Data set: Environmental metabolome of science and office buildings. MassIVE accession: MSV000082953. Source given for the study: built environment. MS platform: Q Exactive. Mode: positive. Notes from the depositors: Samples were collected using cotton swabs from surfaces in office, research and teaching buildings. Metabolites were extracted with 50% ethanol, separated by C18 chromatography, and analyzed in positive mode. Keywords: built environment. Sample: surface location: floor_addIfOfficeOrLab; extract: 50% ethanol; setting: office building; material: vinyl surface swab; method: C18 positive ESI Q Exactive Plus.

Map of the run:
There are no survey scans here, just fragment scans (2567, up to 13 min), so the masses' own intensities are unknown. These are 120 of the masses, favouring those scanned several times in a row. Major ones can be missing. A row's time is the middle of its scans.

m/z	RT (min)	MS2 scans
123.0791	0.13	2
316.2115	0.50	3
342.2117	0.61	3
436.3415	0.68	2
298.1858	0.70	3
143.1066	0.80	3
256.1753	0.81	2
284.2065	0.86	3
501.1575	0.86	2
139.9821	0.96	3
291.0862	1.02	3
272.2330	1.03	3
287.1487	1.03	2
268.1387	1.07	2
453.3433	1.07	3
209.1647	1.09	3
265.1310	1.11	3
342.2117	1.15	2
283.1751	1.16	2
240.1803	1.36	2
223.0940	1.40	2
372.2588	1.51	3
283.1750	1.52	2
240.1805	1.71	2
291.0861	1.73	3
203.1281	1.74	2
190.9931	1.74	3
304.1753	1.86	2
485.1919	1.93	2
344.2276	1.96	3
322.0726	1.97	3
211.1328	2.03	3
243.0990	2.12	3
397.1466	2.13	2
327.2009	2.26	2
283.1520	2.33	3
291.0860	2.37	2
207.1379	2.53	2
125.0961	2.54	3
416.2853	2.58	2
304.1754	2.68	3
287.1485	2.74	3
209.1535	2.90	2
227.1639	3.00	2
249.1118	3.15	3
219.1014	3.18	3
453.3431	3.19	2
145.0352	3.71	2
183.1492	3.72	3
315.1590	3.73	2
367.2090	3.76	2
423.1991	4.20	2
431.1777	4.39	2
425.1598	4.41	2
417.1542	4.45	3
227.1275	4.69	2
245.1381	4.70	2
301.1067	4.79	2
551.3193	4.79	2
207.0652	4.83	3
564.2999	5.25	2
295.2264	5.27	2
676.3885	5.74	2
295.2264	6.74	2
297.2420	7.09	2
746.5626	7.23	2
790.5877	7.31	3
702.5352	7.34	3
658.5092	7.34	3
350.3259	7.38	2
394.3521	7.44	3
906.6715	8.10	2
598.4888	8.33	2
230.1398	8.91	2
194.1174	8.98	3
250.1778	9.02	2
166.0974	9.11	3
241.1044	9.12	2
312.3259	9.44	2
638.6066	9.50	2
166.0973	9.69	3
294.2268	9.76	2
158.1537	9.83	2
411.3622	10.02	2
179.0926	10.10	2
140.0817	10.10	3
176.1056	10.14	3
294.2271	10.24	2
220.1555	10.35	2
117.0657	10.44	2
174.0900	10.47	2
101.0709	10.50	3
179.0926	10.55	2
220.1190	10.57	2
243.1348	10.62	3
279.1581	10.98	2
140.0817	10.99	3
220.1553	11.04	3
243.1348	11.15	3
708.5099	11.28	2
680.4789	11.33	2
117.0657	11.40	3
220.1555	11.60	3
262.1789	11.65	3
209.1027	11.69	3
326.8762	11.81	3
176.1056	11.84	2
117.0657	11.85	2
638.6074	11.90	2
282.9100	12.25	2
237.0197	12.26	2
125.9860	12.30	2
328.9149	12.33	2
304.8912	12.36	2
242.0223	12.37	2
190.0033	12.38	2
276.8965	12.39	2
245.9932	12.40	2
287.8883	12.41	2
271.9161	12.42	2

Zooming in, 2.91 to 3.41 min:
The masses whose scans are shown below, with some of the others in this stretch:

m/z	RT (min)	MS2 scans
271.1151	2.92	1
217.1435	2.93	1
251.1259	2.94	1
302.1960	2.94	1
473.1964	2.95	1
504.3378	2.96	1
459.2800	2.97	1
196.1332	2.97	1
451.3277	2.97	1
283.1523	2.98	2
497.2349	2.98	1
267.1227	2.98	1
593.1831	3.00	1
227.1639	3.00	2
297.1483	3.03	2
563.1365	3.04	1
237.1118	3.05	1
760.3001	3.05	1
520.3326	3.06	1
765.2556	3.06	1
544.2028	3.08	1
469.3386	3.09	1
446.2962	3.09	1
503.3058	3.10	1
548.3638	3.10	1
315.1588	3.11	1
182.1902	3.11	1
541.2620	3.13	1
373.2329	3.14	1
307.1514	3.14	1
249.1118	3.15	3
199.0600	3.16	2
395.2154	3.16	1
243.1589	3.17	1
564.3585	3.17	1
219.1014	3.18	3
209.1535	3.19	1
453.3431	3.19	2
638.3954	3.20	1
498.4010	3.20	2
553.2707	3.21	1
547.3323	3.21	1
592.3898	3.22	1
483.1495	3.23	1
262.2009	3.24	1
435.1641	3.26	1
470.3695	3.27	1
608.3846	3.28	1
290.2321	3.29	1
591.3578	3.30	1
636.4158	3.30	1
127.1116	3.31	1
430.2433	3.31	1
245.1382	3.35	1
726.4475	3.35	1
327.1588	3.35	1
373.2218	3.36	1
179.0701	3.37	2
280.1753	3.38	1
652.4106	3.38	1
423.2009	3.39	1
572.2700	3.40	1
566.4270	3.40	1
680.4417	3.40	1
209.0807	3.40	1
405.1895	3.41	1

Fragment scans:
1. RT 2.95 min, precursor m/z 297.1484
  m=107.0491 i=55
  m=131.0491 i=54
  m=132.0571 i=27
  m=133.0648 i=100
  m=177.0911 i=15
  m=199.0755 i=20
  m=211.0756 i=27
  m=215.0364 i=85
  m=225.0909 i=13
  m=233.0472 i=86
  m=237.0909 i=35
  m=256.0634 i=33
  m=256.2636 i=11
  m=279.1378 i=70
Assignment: Ion C19H21O3+, likely [M+H]+ of C19H20O3; structure open.
Fragment ions:
- 107.0491 C7H7O+
- 131.0491 C9H7O+
- 132.0571 C9H8O+•
- 133.0648 C9H9O+
- 177.0911 C11H13O2+
- 199.0755 C13H11O2+
- 211.0756 C14H11O2+
- 225.0909 C15H13O2+
- 237.0909 C16H13O2+
- 279.1378 C19H19O2+

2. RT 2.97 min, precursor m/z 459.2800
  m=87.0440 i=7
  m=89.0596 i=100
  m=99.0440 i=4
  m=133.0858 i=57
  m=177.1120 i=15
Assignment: Level 3: C20H42O11 | [M+H]+ | decaethylene glycol or isomer | OCCOCCOCCOCCOCCOCCOCCOCCOCCOCCO.
Fragment ions:
- 87.0440 C4H7O2+
- 89.0596 C4H9O2+
- 133.0858 C6H13O3+
- 177.1120 C8H17O4+

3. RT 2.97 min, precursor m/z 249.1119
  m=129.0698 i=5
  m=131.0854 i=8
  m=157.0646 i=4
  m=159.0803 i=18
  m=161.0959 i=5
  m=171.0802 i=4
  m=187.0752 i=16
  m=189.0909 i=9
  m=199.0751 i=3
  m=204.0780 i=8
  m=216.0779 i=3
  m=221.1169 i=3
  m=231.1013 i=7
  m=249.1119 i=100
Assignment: Ion formula C14H17O4+; adduct and structure open.
Fragment ions:
- 129.0698 C10H9+
- 131.0854 C10H11+
- 157.0646 C11H9O+
- 159.0803 C11H11O+
- 161.0959 C11H13O+
- 171.0802 C12H11O+
- 187.0752 C12H11O2+
- 189.0909 C12H13O2+
- 199.0751 C13H11O2+
- 204.0780 C12H12O3+•
- 216.0779 C13H12O3+•
- 221.1169 C13H17O3+
- 231.1013 C14H15O3+
- 249.1119 precursor

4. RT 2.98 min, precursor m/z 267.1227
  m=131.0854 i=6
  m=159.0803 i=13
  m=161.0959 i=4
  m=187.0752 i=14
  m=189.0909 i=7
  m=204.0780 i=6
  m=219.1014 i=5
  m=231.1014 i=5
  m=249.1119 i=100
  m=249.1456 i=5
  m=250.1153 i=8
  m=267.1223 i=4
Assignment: Ion C14H19O5+, likely [M+H]+ of C14H18O5; structure open.
Fragment ions:
- 131.0854 C10H11+
- 159.0803 C11H11O+
- 161.0959 C11H13O+
- 187.0752 C12H11O2+
- 189.0909 C12H13O2+
- 219.1014 C13H15O3+
- 231.1014 C14H15O3+
- 249.1119 C14H17O4+
- 267.1223 precursor

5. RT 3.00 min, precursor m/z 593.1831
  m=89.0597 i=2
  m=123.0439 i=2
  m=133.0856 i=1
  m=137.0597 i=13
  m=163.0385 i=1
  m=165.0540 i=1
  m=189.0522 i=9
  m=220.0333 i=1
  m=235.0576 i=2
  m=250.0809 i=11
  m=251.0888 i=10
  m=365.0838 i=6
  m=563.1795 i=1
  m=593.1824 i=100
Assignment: Ion C26H34NaO14+, likely [M+Na]+ of C26H34O14; structure open.
Fragment ions:
- 89.0597 C4H9O2+
- 123.0439 C7H7O2+
- 133.0856 C6H13O3+
- 137.0597 C8H9O2+
- 163.0385 C9H7O3+
- 165.0540 C9H9O3+
- 189.0522 C9H10NaO3+
- 235.0576 C10H12NaO5+
- 250.0809 C11H15NaO5+•
- 251.0888 C11H16NaO5+
- 365.0838 C15H18NaO9+
- 593.1824 precursor
Candidates for C26H34O14 [M+Na]+, with the chance of each:
- COc1cc(C(=O)OCC2OC(Oc3c(OC)cc(CC(O)CO)cc3OC)C(O)C(O)C2O)cc(OC)c1O (in silico) (0.15)
- not listed (0.85)

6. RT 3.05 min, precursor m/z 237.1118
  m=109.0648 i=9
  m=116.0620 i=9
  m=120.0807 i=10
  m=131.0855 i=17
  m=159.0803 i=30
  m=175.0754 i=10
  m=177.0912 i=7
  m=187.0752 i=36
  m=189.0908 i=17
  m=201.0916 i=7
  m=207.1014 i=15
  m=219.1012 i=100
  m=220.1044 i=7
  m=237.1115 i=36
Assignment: Ion C13H17O4+, likely [M+H]+ of C13H16O4; structure open.
Fragment ions:
- 109.0648 C7H9O+
- 131.0855 C10H11+
- 159.0803 C11H11O+
- 175.0754 C11H11O2+
- 177.0912 C11H13O2+
- 187.0752 C12H11O2+
- 189.0908 C12H13O2+
- 201.0916 C13H13O2+
- 207.1014 C12H15O3+
- 219.1012 C13H15O3+
- 237.1115 precursor

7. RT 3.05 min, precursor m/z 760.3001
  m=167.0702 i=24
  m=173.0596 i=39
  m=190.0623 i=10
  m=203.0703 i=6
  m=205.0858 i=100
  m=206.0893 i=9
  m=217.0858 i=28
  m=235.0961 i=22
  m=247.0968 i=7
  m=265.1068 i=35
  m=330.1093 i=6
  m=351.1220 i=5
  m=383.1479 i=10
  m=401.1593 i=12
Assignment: Neutral formula C34H46O18 ([M+NH4]+); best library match Eleutheroside E, SMILES COc1cc(C2OCC3C(c4cc(OC)c(OC5OC(CO)C(O)C(O)C5O)c(OC)c4)OCC23)cc(OC)c1OC1OC(CO)C(O)C(O)C1O. Isomers are not excluded.
Fragment ions:
- 167.0702 C9H11O3+
- 173.0596 C11H9O2+
- 203.0703 C12H11O3+
- 205.0858 C12H13O3+
- 217.0858 C13H13O3+
- 235.0961 C13H15O4+
- 247.0968 C14H15O4+
- 265.1068 C14H17O5+
- 351.1220 C21H19O5+
- 383.1479 C22H23O6+
- 401.1593 C22H25O7+

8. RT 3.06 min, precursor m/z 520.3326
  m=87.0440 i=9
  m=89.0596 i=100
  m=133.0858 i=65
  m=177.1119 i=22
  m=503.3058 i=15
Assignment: [M+NH4]+ of undecaethylene glycol (C22H46O12); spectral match. OCCOCCOCCOCCOCCOCCOCCOCCOCCOCCOCCO.
Fragment ions:
- 87.0440 C4H7O2+
- 89.0596 C4H9O2+
- 133.0858 C6H13O3+
- 177.1119 C8H17O4+
- 503.3058 C22H47O12+

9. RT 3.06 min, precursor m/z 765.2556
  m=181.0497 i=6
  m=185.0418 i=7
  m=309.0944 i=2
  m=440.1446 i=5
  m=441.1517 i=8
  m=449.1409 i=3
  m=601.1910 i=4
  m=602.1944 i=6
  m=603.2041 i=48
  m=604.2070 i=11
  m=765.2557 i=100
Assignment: Comes out with scan 7, and together they fit one molecule, C34H46O18, as [M+NH4]+ there and [M+Na]+ here. C34H46O18, seen as [M+Na]+. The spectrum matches Eleutheroside E, COc1cc(C2OCC3C(c4cc(OC)c(OC5OC(CO)C(O)C(O)C5O)c(OC)c4)OCC23)cc(OC)c1OC1OC(CO)C(O)C(O)C1O (MSI level 2). A positional isomer or stereoisomer could give the same spectrum.
Fragment ions:
- 185.0418 C6H10NaO5+
- 440.1446 C22H25NaO8+•
- 441.1517 C22H26NaO8+
- 449.1409 C20H26NaO10+
- 603.2041 C28H36NaO13+
- 765.2557 precursor

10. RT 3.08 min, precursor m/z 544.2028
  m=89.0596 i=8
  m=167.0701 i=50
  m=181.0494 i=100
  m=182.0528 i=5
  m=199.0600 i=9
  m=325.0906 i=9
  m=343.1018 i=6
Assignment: Ion C24H34NO13+, likely [M+NH4]+ of C24H30O13; structure open. Class: Tannins.
Fragment ions:
- 89.0596 C4H9O2+
- 167.0701 C9H11O3+
- 181.0494 C9H9O4+
- 199.0600 C9H11O5+
- 325.0906 C15H17O8+
- 343.1018 C15H19O9+
Candidates for C24H30O13 [M+NH4]+, with the chance of each:
- COc1cc(C(=O)OCC2OC(Oc3c(OC)cc(CO)cc3OC)C(O)C(O)C2O)cc(OC)c1O (in silico) (0.18)
- COc1cc(COC2OC(COC(=O)c3cc(OC)c(O)c(OC)c3)C(O)C(O)C2O)cc(OC)c1O (in silico) (0.03)
- not listed (0.79)

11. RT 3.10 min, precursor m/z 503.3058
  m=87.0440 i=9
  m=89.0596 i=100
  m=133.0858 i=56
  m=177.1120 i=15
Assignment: Elutes with scan 8, and the two masses fit one molecule, C22H46O12, as [M+NH4]+ there and [M+H]+ here. Level 2: undecaethylene glycol | C22H46O12 | [M+H]+ | OCCOCCOCCOCCOCCOCCOCCOCCOCCOCCOCCO A positional isomer or stereoisomer could give the same spectrum.
Fragment ions:
- 87.0440 C4H7O2+
- 89.0596 C4H9O2+
- 133.0858 C6H13O3+
- 177.1120 C8H17O4+

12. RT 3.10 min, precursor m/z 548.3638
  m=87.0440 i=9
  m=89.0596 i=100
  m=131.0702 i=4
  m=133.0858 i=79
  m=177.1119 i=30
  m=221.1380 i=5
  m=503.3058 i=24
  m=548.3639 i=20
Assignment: Ion C24H54NO12+, likely [M+NH4]+ of C24H50O12; structure open.
Fragment ions:
- 87.0440 C4H7O2+
- 89.0596 C4H9O2+
- 131.0702 C6H11O3+
- 133.0858 C6H13O3+
- 177.1119 C8H17O4+
- 221.1380 C10H21O5+
- 503.3058 C22H47O12+
- 548.3639 precursor
Candidates for C24H50O12 [M+NH4]+, with the chance of each:
- CCOCCOCCOCCOCCOCCOCCOCCOCCOCCOCCOCCO (in silico) (0.13)
- not listed (0.87)

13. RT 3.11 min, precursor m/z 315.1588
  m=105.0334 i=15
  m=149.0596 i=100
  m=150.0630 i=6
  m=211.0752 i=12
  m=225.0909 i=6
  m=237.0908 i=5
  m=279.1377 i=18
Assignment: Ion formula C19H23O4+; adduct and structure open. Class: Benzene and substituted derivatives.
Fragment ions:
- 105.0334 C7H5O+
- 149.0596 C9H9O2+
- 211.0752 C14H11O2+
- 225.0909 C15H13O2+
- 237.0908 C16H13O2+
- 279.1377 C19H19O2+

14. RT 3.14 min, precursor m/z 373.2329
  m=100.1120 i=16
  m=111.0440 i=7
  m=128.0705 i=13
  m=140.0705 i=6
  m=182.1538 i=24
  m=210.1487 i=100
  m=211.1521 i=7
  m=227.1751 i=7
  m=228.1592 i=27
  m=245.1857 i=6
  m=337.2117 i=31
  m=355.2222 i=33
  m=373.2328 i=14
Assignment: Likely O=C(O)CCCCC(=O)NCCCCCCNC(=O)CCCCC(=O)O (C18H32N2O6, [M+H]+).
Fragment ions:
- 100.1120 C6H14N+
- 111.0440 C6H7O2+
- 128.0705 C6H10NO2+
- 140.0705 C7H10NO2+
- 182.1538 C11H20NO+
- 210.1487 C12H20NO2+
- 227.1751 C12H23N2O2+
- 228.1592 C12H22NO3+
- 245.1857 C12H25N2O3+
- 337.2117 C18H29N2O4+
- 355.2222 C18H31N2O5+
- 373.2328 precursor
Candidates for C18H32N2O6 [M+H]+, with the chance of each:
- O=C(O)CCCCC(=O)NCCCCCCNC(=O)CCCCC(=O)O (0.76)
- not listed (0.24)

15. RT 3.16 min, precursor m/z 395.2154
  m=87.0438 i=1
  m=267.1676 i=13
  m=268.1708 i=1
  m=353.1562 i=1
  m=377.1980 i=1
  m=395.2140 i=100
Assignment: Elutes with scan 14, and together they fit one molecule, C18H32N2O6, as [M+H]+ there and [M+Na]+ here. So this ion is probably C18H32N2NaO6+.
Fragment ions:
- 87.0438 C4H7O2+
- 267.1676 C12H24N2NaO3+
- 395.2140 precursor
Candidates for C18H32N2O6 [M+Na]+, with the chance of each:
- O=C(O)CCCCC(=O)NCCCCCCNC(=O)CCCCC(=O)O (0.20)
- not listed (0.80)

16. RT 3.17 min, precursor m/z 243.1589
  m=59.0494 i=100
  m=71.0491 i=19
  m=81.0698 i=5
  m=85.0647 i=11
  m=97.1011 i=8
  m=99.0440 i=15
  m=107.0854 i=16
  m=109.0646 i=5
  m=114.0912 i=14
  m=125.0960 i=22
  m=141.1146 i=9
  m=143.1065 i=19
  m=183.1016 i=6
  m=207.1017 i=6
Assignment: Ion formula C13H23O4+; adduct and structure open.
Fragment ions:
- 59.0494 C3H7O+
- 71.0491 C4H7O+
- 81.0698 C6H9+
- 85.0647 C5H9O+
- 97.1011 C7H13+
- 99.0440 C5H7O2+
- 107.0854 C8H11+
- 109.0646 C7H9O+
- 125.0960 C8H13O+
- 143.1065 C8H15O2+
- 183.1016 C10H15O3+

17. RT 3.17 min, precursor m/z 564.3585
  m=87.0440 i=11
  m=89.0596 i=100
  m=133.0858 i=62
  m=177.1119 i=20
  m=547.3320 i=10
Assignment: Neutral formula C24H50O13 ([M+NH4]+); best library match dodecaethylene glycol, SMILES OCCOCCOCCOCCOCCOCCOCCOCCOCCOCCOCCOCCO.
Fragment ions:
- 87.0440 C4H7O2+
- 89.0596 C4H9O2+
- 133.0858 C6H13O3+
- 177.1119 C8H17O4+
- 547.3320 C24H51O13+

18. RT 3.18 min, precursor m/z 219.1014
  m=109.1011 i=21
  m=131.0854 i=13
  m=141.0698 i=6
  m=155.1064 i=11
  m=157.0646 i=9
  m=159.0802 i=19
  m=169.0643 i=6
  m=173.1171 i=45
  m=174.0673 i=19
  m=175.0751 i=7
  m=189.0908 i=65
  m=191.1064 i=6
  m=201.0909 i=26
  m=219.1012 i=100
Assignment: Ion formula C13H15O3+; adduct and structure open.
Fragment ions:
- 131.0854 C10H11+
- 141.0698 C11H9+
- 157.0646 C11H9O+
- 159.0802 C11H11O+
- 169.0643 C12H9O+
- 174.0673 C11H10O2+•
- 175.0751 C11H11O2+
- 189.0908 C12H13O2+
- 191.1064 C12H15O2+
- 201.0909 C13H13O2+
- 219.1012 precursor

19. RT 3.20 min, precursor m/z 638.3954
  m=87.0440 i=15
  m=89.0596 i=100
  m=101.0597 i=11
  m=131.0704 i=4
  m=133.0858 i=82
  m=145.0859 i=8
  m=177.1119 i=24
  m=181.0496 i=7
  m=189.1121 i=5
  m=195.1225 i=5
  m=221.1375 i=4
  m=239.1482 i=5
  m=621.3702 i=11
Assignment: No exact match. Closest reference: HO-PEG13-OH, OCCOCCOCCOCCOCCOCCOCCOCCOCCOCCOCCOCCOCCO ([M+NH4]+ 608.3852), shifted by +30.0106 (+CH2O). (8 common, 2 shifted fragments) Ion C27H60NO15+, neutral C27H56O15. The formula is firmer than the structure.
Fragment ions:
- 87.0440 C4H7O2+
- 89.0596 C4H9O2+
- 133.0858 C6H13O3+
- 177.1119 C8H17O4+
- 221.1375 C10H21O5+

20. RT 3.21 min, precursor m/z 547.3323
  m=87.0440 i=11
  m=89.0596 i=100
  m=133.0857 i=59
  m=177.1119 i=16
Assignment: Appears at about the same time as scan 17, and the two masses fit one molecule, C24H50O13, as [M+NH4]+ there and [M+H]+ here. The ion is then C24H51O13+.
Fragment ions:
- 87.0440 C4H7O2+
- 89.0596 C4H9O2+
- 133.0857 C6H13O3+
- 177.1119 C8H17O4+

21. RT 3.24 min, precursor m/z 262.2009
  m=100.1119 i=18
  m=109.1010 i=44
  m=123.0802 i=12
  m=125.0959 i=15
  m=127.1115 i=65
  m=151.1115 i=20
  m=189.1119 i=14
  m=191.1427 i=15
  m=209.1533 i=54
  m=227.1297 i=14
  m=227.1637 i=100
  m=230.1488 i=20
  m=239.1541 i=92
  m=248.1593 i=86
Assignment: Ion C13H28NO4+, likely [M+NH4]+ of C13H24O4; structure open.
Fragment ions:
- 109.1010 C8H13+
- 123.0802 C8H11O+
- 125.0959 C8H13O+
- 127.1115 C8H15O+
- 151.1115 C10H15O+
- 189.1119 C9H17O4+
- 191.1427 C13H19O+
- 209.1533 C13H21O2+
- 227.1637 C13H23O3+

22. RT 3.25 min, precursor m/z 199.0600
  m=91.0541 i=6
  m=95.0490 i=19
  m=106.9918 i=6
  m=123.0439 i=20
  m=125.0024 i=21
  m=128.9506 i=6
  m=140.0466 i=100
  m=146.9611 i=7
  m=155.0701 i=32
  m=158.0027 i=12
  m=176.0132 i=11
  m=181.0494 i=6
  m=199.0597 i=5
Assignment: Ion C9H11O5+, likely [M+H]+ of C9H10O5; structure open.
Fragment ions:
- 91.0541 C7H7+
- 95.0490 C6H7O+
- 123.0439 C7H7O2+
- 140.0466 C7H8O3+•
- 155.0701 C8H11O3+
- 181.0494 C9H9O4+
- 199.0597 precursor

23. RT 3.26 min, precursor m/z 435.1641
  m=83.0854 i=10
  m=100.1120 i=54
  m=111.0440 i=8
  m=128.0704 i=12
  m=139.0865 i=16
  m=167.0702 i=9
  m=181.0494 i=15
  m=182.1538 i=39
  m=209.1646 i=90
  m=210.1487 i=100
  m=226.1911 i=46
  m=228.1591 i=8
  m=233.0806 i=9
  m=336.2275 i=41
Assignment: Ion formula C22H27O9+; adduct and structure open. A better scan would help confirm this. Much of the strong signal is not assigned to this ion.

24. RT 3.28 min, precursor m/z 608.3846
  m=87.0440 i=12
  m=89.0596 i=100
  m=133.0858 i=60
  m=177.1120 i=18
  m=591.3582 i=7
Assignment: Level 2: HO-PEG13-OH | C26H54O14 | [M+NH4]+ | OCCOCCOCCOCCOCCOCCOCCOCCOCCOCCOCCOCCOCCO.
Fragment ions:
- 87.0440 C4H7O2+
- 89.0596 C4H9O2+
- 133.0858 C6H13O3+
- 177.1120 C8H17O4+

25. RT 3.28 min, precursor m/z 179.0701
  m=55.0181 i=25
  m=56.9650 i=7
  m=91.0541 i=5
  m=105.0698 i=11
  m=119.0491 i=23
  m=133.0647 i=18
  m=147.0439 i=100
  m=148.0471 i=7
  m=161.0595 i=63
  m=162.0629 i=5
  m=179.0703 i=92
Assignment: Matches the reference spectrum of Coniferyl aldehyde. Formula C10H10O3, ion [M+H]+, structure COc1cc(C=CC=O)ccc1O.
Fragment ions:
- 55.0181 C3H3O+
- 91.0541 C7H7+ benzyl/tropylium
- 105.0698 C8H9+
- 119.0491 C8H7O+
- 133.0647 C9H9O+
- 147.0439 C9H7O2+ coumaroyl acylium
- 161.0595 C10H9O2+
- 179.0703 precursor

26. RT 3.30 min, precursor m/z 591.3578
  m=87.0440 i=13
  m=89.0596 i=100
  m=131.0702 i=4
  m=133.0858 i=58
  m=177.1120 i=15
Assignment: Elutes with scan 24, and the two masses fit one molecule, C26H54O14, as [M+NH4]+ there and [M+H]+ here. Neutral formula C26H54O14 ([M+H]+); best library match HO-PEG13-OH, SMILES OCCOCCOCCOCCOCCOCCOCCOCCOCCOCCOCCOCCOCCO.
Fragment ions:
- 87.0440 C4H7O2+
- 89.0596 C4H9O2+
- 131.0702 C6H11O3+
- 133.0858 C6H13O3+
- 177.1120 C8H17O4+

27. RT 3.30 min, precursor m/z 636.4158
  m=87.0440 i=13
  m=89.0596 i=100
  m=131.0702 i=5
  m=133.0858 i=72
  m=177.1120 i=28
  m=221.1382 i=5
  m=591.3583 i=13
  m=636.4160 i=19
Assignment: Ion C28H62NO14+, likely [M+NH4]+ of C28H58O14; structure open. Class: Organooxygen compounds.
Fragment ions:
- 87.0440 C4H7O2+
- 89.0596 C4H9O2+
- 131.0702 C6H11O3+
- 133.0858 C6H13O3+
- 177.1120 C8H17O4+
- 221.1382 C10H21O5+
- 591.3583 C26H55O14+
- 636.4160 precursor
Candidates for C28H58O14 [M+NH4]+, with the chance of each:
- CCOCCOCCOCCOCCOCCOCCOCCOCCOCCOCCOCCOCCOCCO (0.19)
- OCCOCCOCCOCCOCCOCCOCCCCOCCOCCOCCOCCOCCOCCO (in silico) (0.13)
- not listed (0.68)

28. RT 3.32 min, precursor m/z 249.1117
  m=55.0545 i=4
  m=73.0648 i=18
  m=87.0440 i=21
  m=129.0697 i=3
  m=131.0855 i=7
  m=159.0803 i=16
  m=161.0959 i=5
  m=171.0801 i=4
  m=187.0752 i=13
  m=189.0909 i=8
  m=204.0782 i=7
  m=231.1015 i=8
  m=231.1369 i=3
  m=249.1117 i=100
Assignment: Ion formula C14H17O4+; adduct and structure open.
Fragment ions:
- 55.0545 C4H7+
- 73.0648 C4H9O+
- 87.0440 C4H7O2+
- 129.0697 C10H9+
- 131.0855 C10H11+
- 159.0803 C11H11O+
- 161.0959 C11H13O+
- 171.0801 C12H11O+
- 187.0752 C12H11O2+
- 189.0909 C12H13O2+
- 204.0782 C12H12O3+•
- 231.1015 C14H15O3+
- 249.1117 precursor

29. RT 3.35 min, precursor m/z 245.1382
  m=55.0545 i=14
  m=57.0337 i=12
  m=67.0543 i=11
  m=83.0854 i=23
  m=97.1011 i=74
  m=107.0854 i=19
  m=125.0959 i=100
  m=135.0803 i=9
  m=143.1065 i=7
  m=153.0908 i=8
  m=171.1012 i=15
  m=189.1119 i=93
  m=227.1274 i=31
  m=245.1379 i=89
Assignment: Ion formula C12H21O5+; adduct and structure open.
Fragment ions:
- 55.0545 C4H7+
- 57.0337 C3H5O+
- 67.0543 C5H7+
- 83.0854 C6H11+
- 97.1011 C7H13+
- 107.0854 C8H11+
- 125.0959 C8H13O+
- 135.0803 C9H11O+
- 143.1065 C8H15O2+
- 153.0908 C9H13O2+
- 171.1012 C9H15O3+
- 189.1119 C9H17O4+
- 227.1274 C12H19O4+
- 245.1379 precursor

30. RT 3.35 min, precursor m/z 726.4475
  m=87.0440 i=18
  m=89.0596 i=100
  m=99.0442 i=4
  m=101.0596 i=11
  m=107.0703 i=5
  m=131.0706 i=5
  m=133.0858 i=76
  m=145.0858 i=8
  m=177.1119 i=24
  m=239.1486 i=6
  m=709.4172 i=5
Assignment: Ion C31H68NO17+, likely [M+NH4]+ of C31H64O17; structure open.
Fragment ions:
- 87.0440 C4H7O2+
- 89.0596 C4H9O2+
- 99.0442 C5H7O2+
- 101.0596 C5H9O2+
- 107.0703 C4H11O3+
- 131.0706 C6H11O3+
- 133.0858 C6H13O3+
- 145.0858 C7H13O3+
- 177.1119 C8H17O4+
- 239.1486 C10H23O6+
Candidates for C31H64O17 [M+NH4]+, with the chance of each:
- OCCOCCOCCOCCOCCOCCOCCOCC(O)COCCOCCOCCOCCOCCOCCOCCO (in silico) (0.07)
- OCCOCCOCCOCCOCCOCCOCCOCCOCC(O)COCCOCCOCCOCCOCCOCCO (in silico) (0.03)
- not listed (0.90)

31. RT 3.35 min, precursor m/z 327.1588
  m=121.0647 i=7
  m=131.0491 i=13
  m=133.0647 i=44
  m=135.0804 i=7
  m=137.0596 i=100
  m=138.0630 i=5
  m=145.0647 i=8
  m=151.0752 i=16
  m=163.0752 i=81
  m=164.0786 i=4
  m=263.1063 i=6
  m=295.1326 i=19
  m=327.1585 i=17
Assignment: Ion formula C20H23O4+; adduct and structure open.
Fragment ions:
- 121.0647 C8H9O+
- 131.0491 C9H7O+
- 133.0647 C9H9O+
- 135.0804 C9H11O+
- 137.0596 C8H9O2+
- 145.0647 C10H9O+
- 151.0752 C9H11O2+
- 163.0752 C10H11O2+
- 263.1063 C18H15O2+
- 295.1326 C19H19O3+
- 327.1585 precursor

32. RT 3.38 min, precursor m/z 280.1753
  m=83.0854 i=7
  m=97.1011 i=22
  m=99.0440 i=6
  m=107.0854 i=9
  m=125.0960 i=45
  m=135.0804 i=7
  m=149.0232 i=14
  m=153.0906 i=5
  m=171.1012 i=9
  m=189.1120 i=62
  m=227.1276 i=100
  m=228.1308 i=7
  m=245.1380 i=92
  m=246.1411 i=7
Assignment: Ion C12H26NO6+, likely [M+NH4]+ of C12H22O6; structure open.
Fragment ions:
- 83.0854 C6H11+
- 97.1011 C7H13+
- 99.0440 C5H7O2+
- 107.0854 C8H11+
- 125.0960 C8H13O+
- 135.0804 C9H11O+
- 153.0906 C9H13O2+
- 171.1012 C9H15O3+
- 189.1120 C9H17O4+
- 227.1276 C12H19O4+
- 245.1380 C12H21O5+

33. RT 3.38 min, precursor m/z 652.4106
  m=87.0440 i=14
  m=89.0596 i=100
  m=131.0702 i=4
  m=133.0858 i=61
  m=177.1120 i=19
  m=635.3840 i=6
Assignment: Tentative: HO-PEG14-OH (C28H58O15, [M+NH4]+), OCCOCCOCCOCCOCCOCCOCCOCCOCCOCCOCCOCCOCCOCCO, or a close isomer.
Fragment ions:
- 87.0440 C4H7O2+
- 89.0596 C4H9O2+
- 131.0702 C6H11O3+
- 133.0858 C6H13O3+
- 177.1120 C8H17O4+

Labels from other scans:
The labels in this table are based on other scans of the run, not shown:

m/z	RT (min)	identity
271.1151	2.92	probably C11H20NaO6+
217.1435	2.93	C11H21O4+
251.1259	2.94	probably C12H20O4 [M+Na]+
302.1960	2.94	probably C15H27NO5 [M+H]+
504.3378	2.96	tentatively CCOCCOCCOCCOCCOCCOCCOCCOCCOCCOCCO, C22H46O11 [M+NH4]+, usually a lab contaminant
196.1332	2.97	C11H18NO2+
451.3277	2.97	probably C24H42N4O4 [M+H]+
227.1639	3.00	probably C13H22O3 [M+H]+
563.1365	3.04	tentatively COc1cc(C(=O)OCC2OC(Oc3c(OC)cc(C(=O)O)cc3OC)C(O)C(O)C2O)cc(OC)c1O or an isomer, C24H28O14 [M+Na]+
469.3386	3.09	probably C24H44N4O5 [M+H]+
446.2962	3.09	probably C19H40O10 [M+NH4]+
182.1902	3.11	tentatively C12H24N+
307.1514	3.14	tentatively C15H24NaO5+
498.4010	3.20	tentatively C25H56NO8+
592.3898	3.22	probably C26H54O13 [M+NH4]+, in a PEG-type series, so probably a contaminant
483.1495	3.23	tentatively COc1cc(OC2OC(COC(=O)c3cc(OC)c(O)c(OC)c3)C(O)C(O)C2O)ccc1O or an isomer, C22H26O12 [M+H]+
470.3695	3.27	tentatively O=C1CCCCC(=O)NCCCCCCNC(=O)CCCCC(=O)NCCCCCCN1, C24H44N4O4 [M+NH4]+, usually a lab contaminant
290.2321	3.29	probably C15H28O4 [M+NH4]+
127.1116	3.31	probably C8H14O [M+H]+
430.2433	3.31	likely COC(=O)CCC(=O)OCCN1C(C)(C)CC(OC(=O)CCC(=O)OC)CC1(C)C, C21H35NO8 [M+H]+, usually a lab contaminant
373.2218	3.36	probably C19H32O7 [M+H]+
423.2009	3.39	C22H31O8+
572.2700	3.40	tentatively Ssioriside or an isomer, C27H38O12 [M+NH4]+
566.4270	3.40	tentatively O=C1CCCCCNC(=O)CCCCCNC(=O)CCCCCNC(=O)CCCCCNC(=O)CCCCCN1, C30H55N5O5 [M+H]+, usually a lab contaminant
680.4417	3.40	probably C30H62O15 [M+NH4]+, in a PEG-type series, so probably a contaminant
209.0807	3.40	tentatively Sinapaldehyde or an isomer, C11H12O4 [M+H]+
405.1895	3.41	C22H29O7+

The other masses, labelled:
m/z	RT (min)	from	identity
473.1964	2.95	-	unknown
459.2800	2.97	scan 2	tentatively decaethylene glycol or an isomer, C20H42O11 [M+H]+, usually a lab contaminant
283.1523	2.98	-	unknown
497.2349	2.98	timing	probably [M+K]+ of the molecule that gives 459.2800 (tentatively decaethylene glycol or an isomer), usually a lab contaminant
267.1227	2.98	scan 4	probably C14H18O5 [M+H]+
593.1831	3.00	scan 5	probably C26H34O14 [M+Na]+
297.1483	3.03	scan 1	probably C19H20O3 [M+H]+
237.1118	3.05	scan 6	probably C13H16O4 [M+H]+
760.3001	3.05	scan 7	putatively Eleutheroside E or an isomer, C34H46O18 [M+NH4]+
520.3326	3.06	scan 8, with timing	probably [M+NH4]+ of the molecule that gives 503.3058 (putatively undecaethylene glycol), usually a lab contaminant
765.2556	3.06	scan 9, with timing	probably [M+Na]+ of the molecule that gives 760.3001 (putatively Eleutheroside E or an isomer)
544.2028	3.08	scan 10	probably C24H30O13 [M+NH4]+
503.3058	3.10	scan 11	putatively undecaethylene glycol, C22H46O12 [M+H]+, usually a lab contaminant
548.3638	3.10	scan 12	probably C24H50O12 [M+NH4]+, in a PEG-type series, so probably a contaminant
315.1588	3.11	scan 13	C19H23O4+
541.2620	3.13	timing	probably [M+K]+ of the molecule that gives 503.3058 (putatively undecaethylene glycol), usually a lab contaminant
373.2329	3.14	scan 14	likely O=C(O)CCCCC(=O)NCCCCCCNC(=O)CCCCC(=O)O, C18H32N2O6 [M+H]+, usually a lab contaminant
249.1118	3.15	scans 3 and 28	C14H17O4+
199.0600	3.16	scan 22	probably C9H10O5 [M+H]+
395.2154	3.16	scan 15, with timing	probably [M+Na]+ of the molecule that gives 373.2329 (likely O=C(O)CCCCC(=O)NCCCCCCNC(=O)CCCCC(=O)O), usually a lab contaminant
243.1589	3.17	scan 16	C13H23O4+
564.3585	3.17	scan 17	putatively dodecaethylene glycol, C24H50O13 [M+NH4]+, usually a lab contaminant
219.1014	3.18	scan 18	C13H15O3+
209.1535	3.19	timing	probably [M+H-2H2O]+ of the molecule that gives 262.2009 (C13H24O4)
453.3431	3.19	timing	probably [M+H]+ of the molecule that gives 470.3695 (tentatively O=C1CCCCC(=O)NCCCCCCNC(=O)CCCCC(=O)NCCCCCCN1), usually a lab contaminant
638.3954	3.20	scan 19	probably C27H56O15 [M+NH4]+
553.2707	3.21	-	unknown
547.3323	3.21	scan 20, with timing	probably [M+H]+ of the molecule that gives 564.3585 (putatively dodecaethylene glycol), usually a lab contaminant
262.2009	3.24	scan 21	probably C13H24O4 [M+NH4]+
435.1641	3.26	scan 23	probably C22H27O9+ (the spectrum may be mixed)
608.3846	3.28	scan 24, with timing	probably [M+NH4]+ of the molecule that gives 591.3578 (putatively HO-PEG13-OH), usually a lab contaminant
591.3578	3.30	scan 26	putatively HO-PEG13-OH, C26H54O14 [M+H]+, usually a lab contaminant
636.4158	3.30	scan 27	probably C28H58O14 [M+NH4]+, in a PEG-type series, so probably a contaminant
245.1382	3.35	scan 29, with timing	probably [M+H-H2O]+ of the molecule that gives 280.1753 (C12H22O6)
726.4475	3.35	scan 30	probably C31H64O17 [M+NH4]+
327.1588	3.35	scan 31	C20H23O4+
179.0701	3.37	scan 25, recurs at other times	putatively Coniferyl aldehyde, C10H10O3 [M+H]+ (perhaps background, or a peak's tail)
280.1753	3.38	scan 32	probably C12H22O6 [M+NH4]+
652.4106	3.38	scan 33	tentatively HO-PEG14-OH or an isomer, C28H58O15 [M+NH4]+, usually a lab contaminant

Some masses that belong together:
- At 2.97 min, 2 masses probably come from one molecule, tentatively decaethylene glycol or an isomer (C20H42O11), usually a lab contaminant: 459.2800 [M+H]+ and 497.2349 [M+K]+.
- At 3.05 min, 2 masses probably come from one molecule, putatively Eleutheroside E or an isomer (C34H46O18): 760.3001 [M+NH4]+ and 765.2556 [M+Na]+.
- At 3.10 min, 3 masses probably come from one molecule, putatively undecaethylene glycol (C22H46O12), usually a lab contaminant: 503.3058 [M+H]+, 520.3326 [M+NH4]+ and 541.2620 [M+K]+.
- At 3.14 min, 2 masses probably come from one molecule, likely O=C(O)CCCCC(=O)NCCCCCCNC(=O)CCCCC(=O)O (C18H32N2O6), usually a lab contaminant: 373.2329 [M+H]+ and 395.2154 [M+Na]+.
- At 3.17 min, 2 masses probably come from one molecule, putatively dodecaethylene glycol (C24H50O13), usually a lab contaminant: 564.3585 [M+NH4]+ and 547.3323 [M+H]+.
- At 3.24 min, 2 masses probably come from one molecule, C13H24O4: 262.2009 [M+NH4]+ and 209.1535 [M+H-2H2O]+.
- At 3.27 min, 2 masses probably come from one molecule, tentatively O=C1CCCCC(=O)NCCCCCCNC(=O)CCCCC(=O)NCCCCCCN1 (C24H44N4O4), usually a lab contaminant: 470.3695 [M+NH4]+ and 453.3431 [M+H]+.
- At 3.30 min, 2 masses probably come from one molecule, putatively HO-PEG13-OH (C26H54O14), usually a lab contaminant: 591.3578 [M+H]+ and 608.3846 [M+NH4]+.
- At 3.38 min, 2 masses probably come from one molecule, C12H22O6: 280.1753 [M+NH4]+ and 245.1382 [M+H-H2O]+.